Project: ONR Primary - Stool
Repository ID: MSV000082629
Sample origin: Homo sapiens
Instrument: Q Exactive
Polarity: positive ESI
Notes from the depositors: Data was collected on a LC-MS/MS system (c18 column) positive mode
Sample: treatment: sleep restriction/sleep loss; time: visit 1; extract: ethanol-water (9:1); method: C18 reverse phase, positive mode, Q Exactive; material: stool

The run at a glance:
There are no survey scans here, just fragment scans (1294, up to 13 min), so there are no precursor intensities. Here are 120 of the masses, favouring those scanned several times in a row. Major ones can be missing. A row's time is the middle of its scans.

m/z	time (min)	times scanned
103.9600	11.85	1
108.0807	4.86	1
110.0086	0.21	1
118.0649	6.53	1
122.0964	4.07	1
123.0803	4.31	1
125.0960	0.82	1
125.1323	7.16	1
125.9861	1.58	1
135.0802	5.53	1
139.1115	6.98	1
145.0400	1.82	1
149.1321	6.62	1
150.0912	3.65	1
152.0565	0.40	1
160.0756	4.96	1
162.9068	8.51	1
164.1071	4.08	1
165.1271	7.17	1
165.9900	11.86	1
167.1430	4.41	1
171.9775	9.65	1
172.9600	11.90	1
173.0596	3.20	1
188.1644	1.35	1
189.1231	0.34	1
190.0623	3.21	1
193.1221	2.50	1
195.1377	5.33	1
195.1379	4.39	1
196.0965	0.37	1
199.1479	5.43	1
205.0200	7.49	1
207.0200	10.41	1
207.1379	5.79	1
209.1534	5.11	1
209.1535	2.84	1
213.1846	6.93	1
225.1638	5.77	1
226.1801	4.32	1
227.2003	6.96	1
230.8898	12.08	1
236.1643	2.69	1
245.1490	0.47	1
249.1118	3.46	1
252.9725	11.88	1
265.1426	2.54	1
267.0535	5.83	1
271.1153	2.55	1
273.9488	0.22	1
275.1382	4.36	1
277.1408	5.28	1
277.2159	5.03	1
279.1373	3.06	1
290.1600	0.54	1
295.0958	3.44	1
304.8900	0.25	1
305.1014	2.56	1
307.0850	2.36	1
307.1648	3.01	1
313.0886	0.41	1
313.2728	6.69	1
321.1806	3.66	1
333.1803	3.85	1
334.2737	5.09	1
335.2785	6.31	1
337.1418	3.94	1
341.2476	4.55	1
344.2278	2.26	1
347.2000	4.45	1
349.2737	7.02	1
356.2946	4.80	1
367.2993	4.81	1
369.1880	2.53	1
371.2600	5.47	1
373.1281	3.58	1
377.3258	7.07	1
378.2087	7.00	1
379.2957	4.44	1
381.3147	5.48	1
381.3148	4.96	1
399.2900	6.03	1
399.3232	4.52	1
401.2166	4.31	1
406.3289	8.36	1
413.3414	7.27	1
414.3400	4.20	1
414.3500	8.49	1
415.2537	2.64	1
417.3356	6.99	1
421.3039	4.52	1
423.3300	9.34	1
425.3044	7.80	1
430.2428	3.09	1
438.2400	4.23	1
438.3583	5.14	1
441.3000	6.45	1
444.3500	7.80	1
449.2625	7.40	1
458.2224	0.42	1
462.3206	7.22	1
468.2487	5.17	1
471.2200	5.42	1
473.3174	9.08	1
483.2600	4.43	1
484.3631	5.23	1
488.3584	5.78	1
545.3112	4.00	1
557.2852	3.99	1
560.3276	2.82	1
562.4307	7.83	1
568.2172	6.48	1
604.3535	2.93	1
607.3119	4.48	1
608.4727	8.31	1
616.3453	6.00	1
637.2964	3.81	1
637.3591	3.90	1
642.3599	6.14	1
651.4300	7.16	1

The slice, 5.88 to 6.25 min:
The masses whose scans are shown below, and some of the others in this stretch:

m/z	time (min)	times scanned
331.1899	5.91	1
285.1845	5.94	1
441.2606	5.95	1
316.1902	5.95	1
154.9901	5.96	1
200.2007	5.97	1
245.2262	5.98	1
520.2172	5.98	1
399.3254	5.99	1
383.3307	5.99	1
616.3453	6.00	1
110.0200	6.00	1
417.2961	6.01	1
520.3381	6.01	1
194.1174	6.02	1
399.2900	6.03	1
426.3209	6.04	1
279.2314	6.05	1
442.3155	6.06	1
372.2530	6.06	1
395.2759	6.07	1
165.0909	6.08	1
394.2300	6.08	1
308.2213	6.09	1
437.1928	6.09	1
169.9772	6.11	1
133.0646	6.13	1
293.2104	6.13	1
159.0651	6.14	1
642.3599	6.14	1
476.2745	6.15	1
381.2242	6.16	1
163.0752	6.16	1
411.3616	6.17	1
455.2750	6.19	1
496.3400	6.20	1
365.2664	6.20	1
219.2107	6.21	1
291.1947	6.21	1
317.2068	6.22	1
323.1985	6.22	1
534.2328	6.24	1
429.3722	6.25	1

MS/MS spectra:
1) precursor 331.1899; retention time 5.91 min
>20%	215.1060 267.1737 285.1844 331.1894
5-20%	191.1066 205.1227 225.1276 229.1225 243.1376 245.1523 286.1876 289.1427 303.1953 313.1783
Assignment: Fragments: 285.1844 C19H25O2+, 267.1737 C19H23O+, 215.1060 C14H15O2+. Neutral formula C20H26O4 ([M+H]+); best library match carnosol, SMILES CC(C)c1cc2c(c(O)c1O)C13CCCC(C)(C)C1CC2OC3=O.

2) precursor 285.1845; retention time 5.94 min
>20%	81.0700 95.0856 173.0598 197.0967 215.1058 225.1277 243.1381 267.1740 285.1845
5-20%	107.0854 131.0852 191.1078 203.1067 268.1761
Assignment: Assigned ions: 267.1740 C19H23O+, 215.1058 C14H15O2+. Ion formula C19H25O2+; adduct and structure open. May be an in-source fragment. Estimated probability 0.99.

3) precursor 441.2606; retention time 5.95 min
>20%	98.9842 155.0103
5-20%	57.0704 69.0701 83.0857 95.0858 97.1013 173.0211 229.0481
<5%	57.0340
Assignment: Assigned product ions: 155.0103 C3H8O5P+, 98.9842 H4O4P+. A weak lead: LPG O-14:1, C20H41O8P, [M+H]+. Estimated probability 0.64.

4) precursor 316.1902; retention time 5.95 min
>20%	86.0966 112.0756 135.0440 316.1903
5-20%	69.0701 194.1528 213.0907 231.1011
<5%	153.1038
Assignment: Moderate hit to piperettine, C(C=Cc1ccc2c(c1)OCO2)CCCC(=O)N1CCCCC1; C19H25NO3 as [M+H]+. The formula is firmer than the structure.

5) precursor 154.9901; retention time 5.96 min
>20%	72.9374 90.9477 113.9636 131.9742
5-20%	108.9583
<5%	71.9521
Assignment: Likely inorganic or metal-containing ion. Estimated probability 0.80.

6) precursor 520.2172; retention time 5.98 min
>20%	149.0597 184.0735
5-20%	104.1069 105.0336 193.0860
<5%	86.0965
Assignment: Assigned ions: 193.0860 C11H13O3+, 149.0597 C9H9O2+. Ion formula C26H34NO10+; adduct and structure open. Estimated probability 0.99.

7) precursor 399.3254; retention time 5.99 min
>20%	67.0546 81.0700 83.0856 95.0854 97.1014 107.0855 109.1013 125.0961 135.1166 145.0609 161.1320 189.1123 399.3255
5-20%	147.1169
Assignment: Fragment formulas: 109.1013 C8H13+, 97.1014 C7H13+. Ion formula C27H43O2+; adduct and structure open. Estimated probability 0.93.

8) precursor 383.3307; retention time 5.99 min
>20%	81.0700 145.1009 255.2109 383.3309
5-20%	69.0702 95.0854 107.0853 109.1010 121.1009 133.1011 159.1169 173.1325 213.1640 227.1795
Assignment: Peaks explained: 255.2109 C19H27+, 213.1640 C16H21+, 159.1169 C12H15+, 145.1009 C11H13+, 95.0854 C7H11+, 81.0700 C6H9+. Ion formula C27H43O+; adduct and structure open. Estimated probability 1.00. Likely class: Steroids and steroid derivatives.

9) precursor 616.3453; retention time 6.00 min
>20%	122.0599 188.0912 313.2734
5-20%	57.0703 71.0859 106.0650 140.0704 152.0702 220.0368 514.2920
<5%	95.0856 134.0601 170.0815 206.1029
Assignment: C27H55NO12P+; most likely C27H54NO12P as [M+H]+. No structure assigned. Estimated probability 0.94.
Ranked candidates for C27H54NO12P [M+H]+:
  24% CCCCCCCCCCCCCCCC(=O)OCC(O)COP(=O)(O)OCCNCC1(O)OCC(O)C(O)C1O
  9% CCCCCCCCCCCCCCCC(=O)OC(CO)COP(=O)(O)OCCNCC1(O)OCC(O)C(O)C1O
  67% other

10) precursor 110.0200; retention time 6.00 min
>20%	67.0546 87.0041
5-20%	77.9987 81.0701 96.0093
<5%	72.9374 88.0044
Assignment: No annotation.

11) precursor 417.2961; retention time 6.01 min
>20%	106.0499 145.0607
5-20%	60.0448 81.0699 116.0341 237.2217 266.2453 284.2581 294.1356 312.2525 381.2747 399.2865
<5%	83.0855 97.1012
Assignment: Assigned product ions: 145.0607 C5H9N2O3+, 116.0341 C4H6NO3+, 106.0499 C3H8NO3+. C21H41N2O6+; most likely C21H40N2O6 as [M+H]+. No structure assigned. Estimated probability 0.96. Likely class: Carboxylic acids and derivatives.
Ranked candidates for C21H40N2O6 [M+H]+:
  15% CCCCCCCCCCCCCC(O)CC(=O)NCC(=O)NC(CO)C(=O)O (in silico)
  6% CC(C)CCCCCCCCCCC(O)CC(=O)NCC(=O)NC(CO)C(=O)O (in silico)
  79% other

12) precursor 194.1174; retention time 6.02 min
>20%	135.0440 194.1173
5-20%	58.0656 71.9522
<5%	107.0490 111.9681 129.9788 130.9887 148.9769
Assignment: Assigned product ions: 135.0440 C8H7O2+, 58.0656 C3H8N+. C11H16NO2+; most likely C11H16NO2 as [M]+. No structure assigned. Estimated probability 0.87.
Ranked candidates for C11H16NO2 [M]+:
  53% (4-carboxyphenyl)methyl-trimethylazanium, C[N+](C)(C)Cc1ccc(C(=O)O)cc1
  6% (3-carboxyphenyl)methyl-trimethylazanium, C[N+](C)(C)Cc1cccc(C(=O)O)c1
  41% other

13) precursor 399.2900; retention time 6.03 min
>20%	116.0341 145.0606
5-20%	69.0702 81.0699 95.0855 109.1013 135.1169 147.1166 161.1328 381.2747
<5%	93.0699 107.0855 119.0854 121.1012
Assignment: Fragments with one fitting formula: 147.1166 C11H15+, 145.0606 C5H9N2O3+, 116.0341 C4H6NO3+, 109.1013 C8H13+, 95.0855 C7H11+.

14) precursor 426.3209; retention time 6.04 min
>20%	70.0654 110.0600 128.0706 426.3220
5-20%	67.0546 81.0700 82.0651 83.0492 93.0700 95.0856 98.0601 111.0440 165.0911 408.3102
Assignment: Assigned ions: 128.0706 C6H10NO2+, 70.0654 C4H8N+. Ion formula C24H44NO5+; adduct and structure open. Estimated probability 0.96.

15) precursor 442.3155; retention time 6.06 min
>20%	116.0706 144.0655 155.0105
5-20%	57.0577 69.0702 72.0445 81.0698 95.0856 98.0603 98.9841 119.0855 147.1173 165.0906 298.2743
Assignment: Peaks explained: 298.2743 C18H36NO2+, 144.0655 C6H10NO3+, 119.0855 C9H11+, 116.0706 C5H10NO2+, 98.0603 C5H8NO+, 72.0445 C3H6NO+. Ion formula probably C24H44NO6+. Estimated probability 0.79.

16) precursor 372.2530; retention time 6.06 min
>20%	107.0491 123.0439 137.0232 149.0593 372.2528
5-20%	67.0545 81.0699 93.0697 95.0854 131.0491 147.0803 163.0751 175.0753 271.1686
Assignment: Fragments: 149.0593 C9H9O2+, 123.0439 C7H7O2+. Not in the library, but it fragments like guineensine (CC(C)CNC(=O)C=CC=CCCCCCCC=Cc1ccc2c(c1)OCO2) offset by -12.0000 = -C. 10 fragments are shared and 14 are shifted. That gives C23H33NO3 ([M+H]+). Treat the relationship as a lead only.

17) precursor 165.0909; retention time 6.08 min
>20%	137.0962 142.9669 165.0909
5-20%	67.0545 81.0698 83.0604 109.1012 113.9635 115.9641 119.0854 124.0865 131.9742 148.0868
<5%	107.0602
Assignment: Assigned ions: 137.0962 C9H13O+, 119.0854 C9H11+, 109.1012 C8H13+, 81.0698 C6H9+, 67.0545 C5H7+. C10H13O2+; most likely C10H12O2 as [M+H]+. No structure assigned.

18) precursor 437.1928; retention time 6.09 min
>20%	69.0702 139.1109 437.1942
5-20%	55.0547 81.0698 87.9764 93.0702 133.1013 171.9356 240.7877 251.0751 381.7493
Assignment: Assigned ions: 139.1109 C9H15O+, 133.1013 C10H13+, 93.0702 C7H9+, 69.0702 C5H9+. Ion formula probably C24H30NaO6+. Estimated probability 0.74.

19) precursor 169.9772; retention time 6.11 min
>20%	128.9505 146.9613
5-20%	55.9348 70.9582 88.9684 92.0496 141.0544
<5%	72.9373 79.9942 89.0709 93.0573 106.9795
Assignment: Likely inorganic or metal-containing ion. Estimated probability 0.80.

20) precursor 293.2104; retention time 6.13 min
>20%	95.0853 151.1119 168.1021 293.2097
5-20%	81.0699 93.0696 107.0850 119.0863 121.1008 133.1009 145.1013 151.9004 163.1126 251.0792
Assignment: Assigned ions: 151.1119 C10H15O+, 145.1013 C11H13+, 95.0853 C7H11+, 81.0699 C6H9+. Ion formula C18H29O3+; adduct and structure open. Estimated probability 1.00.

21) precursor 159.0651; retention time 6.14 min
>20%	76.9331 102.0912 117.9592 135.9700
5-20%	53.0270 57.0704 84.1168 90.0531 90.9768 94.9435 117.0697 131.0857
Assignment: Likely inorganic or metal-containing ion. This scan alone may not settle the call. Estimated probability 0.78.

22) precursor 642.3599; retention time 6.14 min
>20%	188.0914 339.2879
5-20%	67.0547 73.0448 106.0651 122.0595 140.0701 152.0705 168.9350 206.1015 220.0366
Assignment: Fragments with one fitting formula: 152.0705 C8H10NO2+, 106.0651 C7H8N+, 67.0547 C5H7+.

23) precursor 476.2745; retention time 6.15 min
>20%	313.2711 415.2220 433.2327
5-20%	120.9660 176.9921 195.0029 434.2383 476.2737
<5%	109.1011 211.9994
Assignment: Peaks explained: 433.2327 C19H39NaO7P+, 415.2220 C19H37NaO6P+. C21H44NO7P, seen as [M+Na]+: LPE 16:0.

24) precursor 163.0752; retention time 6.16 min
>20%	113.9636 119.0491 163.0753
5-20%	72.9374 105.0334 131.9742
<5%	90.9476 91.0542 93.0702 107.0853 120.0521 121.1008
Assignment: Assigned ions: 119.0491 C8H7O+, 105.0334 C7H5O+. Ion formula C10H11O2+; adduct and structure open. Estimated probability 0.99.

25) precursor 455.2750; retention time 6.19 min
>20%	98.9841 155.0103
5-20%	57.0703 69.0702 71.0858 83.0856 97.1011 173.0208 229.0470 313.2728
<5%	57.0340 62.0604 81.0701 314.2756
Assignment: A weak lead: LPG O-15:1, C21H43O8P, [M+H]+. Estimated probability 0.50.

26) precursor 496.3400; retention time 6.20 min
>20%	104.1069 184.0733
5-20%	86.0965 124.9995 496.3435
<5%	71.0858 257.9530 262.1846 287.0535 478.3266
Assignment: Fragments: 184.0733 C5H15NO4P+, 104.1069 C5H14NO+, 86.0965 C5H12N+. Level 3: LPC 16:0 | C24H50NO7P | [M+H]+.

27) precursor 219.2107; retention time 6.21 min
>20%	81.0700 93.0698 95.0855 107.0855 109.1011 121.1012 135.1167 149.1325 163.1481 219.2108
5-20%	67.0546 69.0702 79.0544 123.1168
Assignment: Fragments: 135.1167 C10H15+, 121.1012 C9H13+. Ion formula C16H27+; adduct and structure open. Estimated probability 1.00.

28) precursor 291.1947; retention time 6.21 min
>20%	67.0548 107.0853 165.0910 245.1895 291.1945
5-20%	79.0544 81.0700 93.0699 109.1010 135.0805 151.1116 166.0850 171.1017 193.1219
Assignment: Assigned product ions: 245.1895 C17H25O+, 165.0910 C10H13O2+, 107.0853 C8H11+, 67.0548 C5H7+. Ion formula C18H27O3+; adduct and structure open. Estimated probability 1.00.

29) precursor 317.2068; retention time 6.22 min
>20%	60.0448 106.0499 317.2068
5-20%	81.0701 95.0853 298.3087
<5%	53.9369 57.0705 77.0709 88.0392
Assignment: Assigned ions: 106.0499 C3H8NO3+, 95.0853 C7H11+, 88.0392 C3H6NO2+, 81.0701 C6H9+, 60.0448 C2H6NO+, 57.0705 C4H9+. C15H29N2O5+; most likely C15H28N2O5 as [M+H]+. No structure assigned. Estimated probability 0.77.
Ranked candidates for C15H28N2O5 [M+H]+:
  11% CCCCCCCCCC(=O)NCC(=O)NC(CO)C(=O)O (in silico)
  89% other

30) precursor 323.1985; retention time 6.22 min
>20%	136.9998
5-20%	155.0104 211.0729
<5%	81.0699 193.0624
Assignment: Peaks explained: 211.0729 C7H16O5P+, 155.0104 C3H8O5P+, 136.9998 C3H6O4P+. [M+H]+ of C15H31O5P, probably butyl 3-dibutoxyphosphorylpropanoate, CCCCOC(=O)CCP(=O)(OCCCC)OCCCC. Estimated probability 0.72.
Ranked candidates for C15H31O5P [M+H]+:
  72% butyl 3-dibutoxyphosphorylpropanoate, CCCCOC(=O)CCP(=O)(OCCCC)OCCCC
  28% other

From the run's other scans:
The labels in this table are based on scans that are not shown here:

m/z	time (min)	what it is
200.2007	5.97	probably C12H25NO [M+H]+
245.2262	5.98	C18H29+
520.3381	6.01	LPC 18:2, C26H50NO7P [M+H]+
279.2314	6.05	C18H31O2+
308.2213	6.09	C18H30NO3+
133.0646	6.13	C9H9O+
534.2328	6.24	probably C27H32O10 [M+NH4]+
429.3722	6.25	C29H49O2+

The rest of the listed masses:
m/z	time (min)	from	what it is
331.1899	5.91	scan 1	putatively carnosol, C20H26O4 [M+H]+
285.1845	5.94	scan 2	C19H25O2+
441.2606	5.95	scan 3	tentatively LPG O-14:1, C20H41O8P [M+H]+
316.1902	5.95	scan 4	tentatively piperettine or an isomer, C19H25NO3 [M+H]+
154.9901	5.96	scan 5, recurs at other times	probably an inorganic or metal-containing ion (perhaps background, or a peak's tail)
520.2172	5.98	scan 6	C26H34NO10+
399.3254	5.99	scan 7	C27H43O2+
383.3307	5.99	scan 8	C27H43O+
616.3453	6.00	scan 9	probably C27H54NO12P [M+H]+
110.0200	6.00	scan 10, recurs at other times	unlabelled (perhaps background, or a peak's tail)
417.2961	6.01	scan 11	probably C21H40N2O6 [M+H]+
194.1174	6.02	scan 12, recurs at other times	probably C11H16NO2 [M]+ (perhaps background, or a peak's tail)
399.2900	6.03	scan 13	unlabelled
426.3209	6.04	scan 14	C24H44NO5+
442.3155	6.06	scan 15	tentatively C24H44NO6+
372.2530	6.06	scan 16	probably C23H33NO3 [M+H]+
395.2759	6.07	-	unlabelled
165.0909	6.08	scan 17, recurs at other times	probably C10H12O2 [M+H]+ (perhaps background, or a peak's tail)
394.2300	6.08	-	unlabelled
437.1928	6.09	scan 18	tentatively C24H30NaO6+
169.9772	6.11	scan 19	probably an inorganic or metal-containing ion
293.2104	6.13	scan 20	C18H29O3+
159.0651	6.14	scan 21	probably an inorganic or metal-containing ion
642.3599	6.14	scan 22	unlabelled
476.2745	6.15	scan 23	putatively LPE 16:0, C21H44NO7P [M+Na]+
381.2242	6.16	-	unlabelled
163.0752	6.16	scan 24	C10H11O2+
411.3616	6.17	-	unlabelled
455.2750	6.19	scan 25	tentatively LPG O-15:1, C21H43O8P [M+H]+
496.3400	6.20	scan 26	LPC 16:0, C24H50NO7P [M+H]+
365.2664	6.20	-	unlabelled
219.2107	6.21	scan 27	C16H27+
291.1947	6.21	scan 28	C18H27O3+
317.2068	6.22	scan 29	probably C15H28N2O5 [M+H]+
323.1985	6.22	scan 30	likely butyl 3-dibutoxyphosphorylpropanoate, C15H31O5P [M+H]+, usually a lab contaminant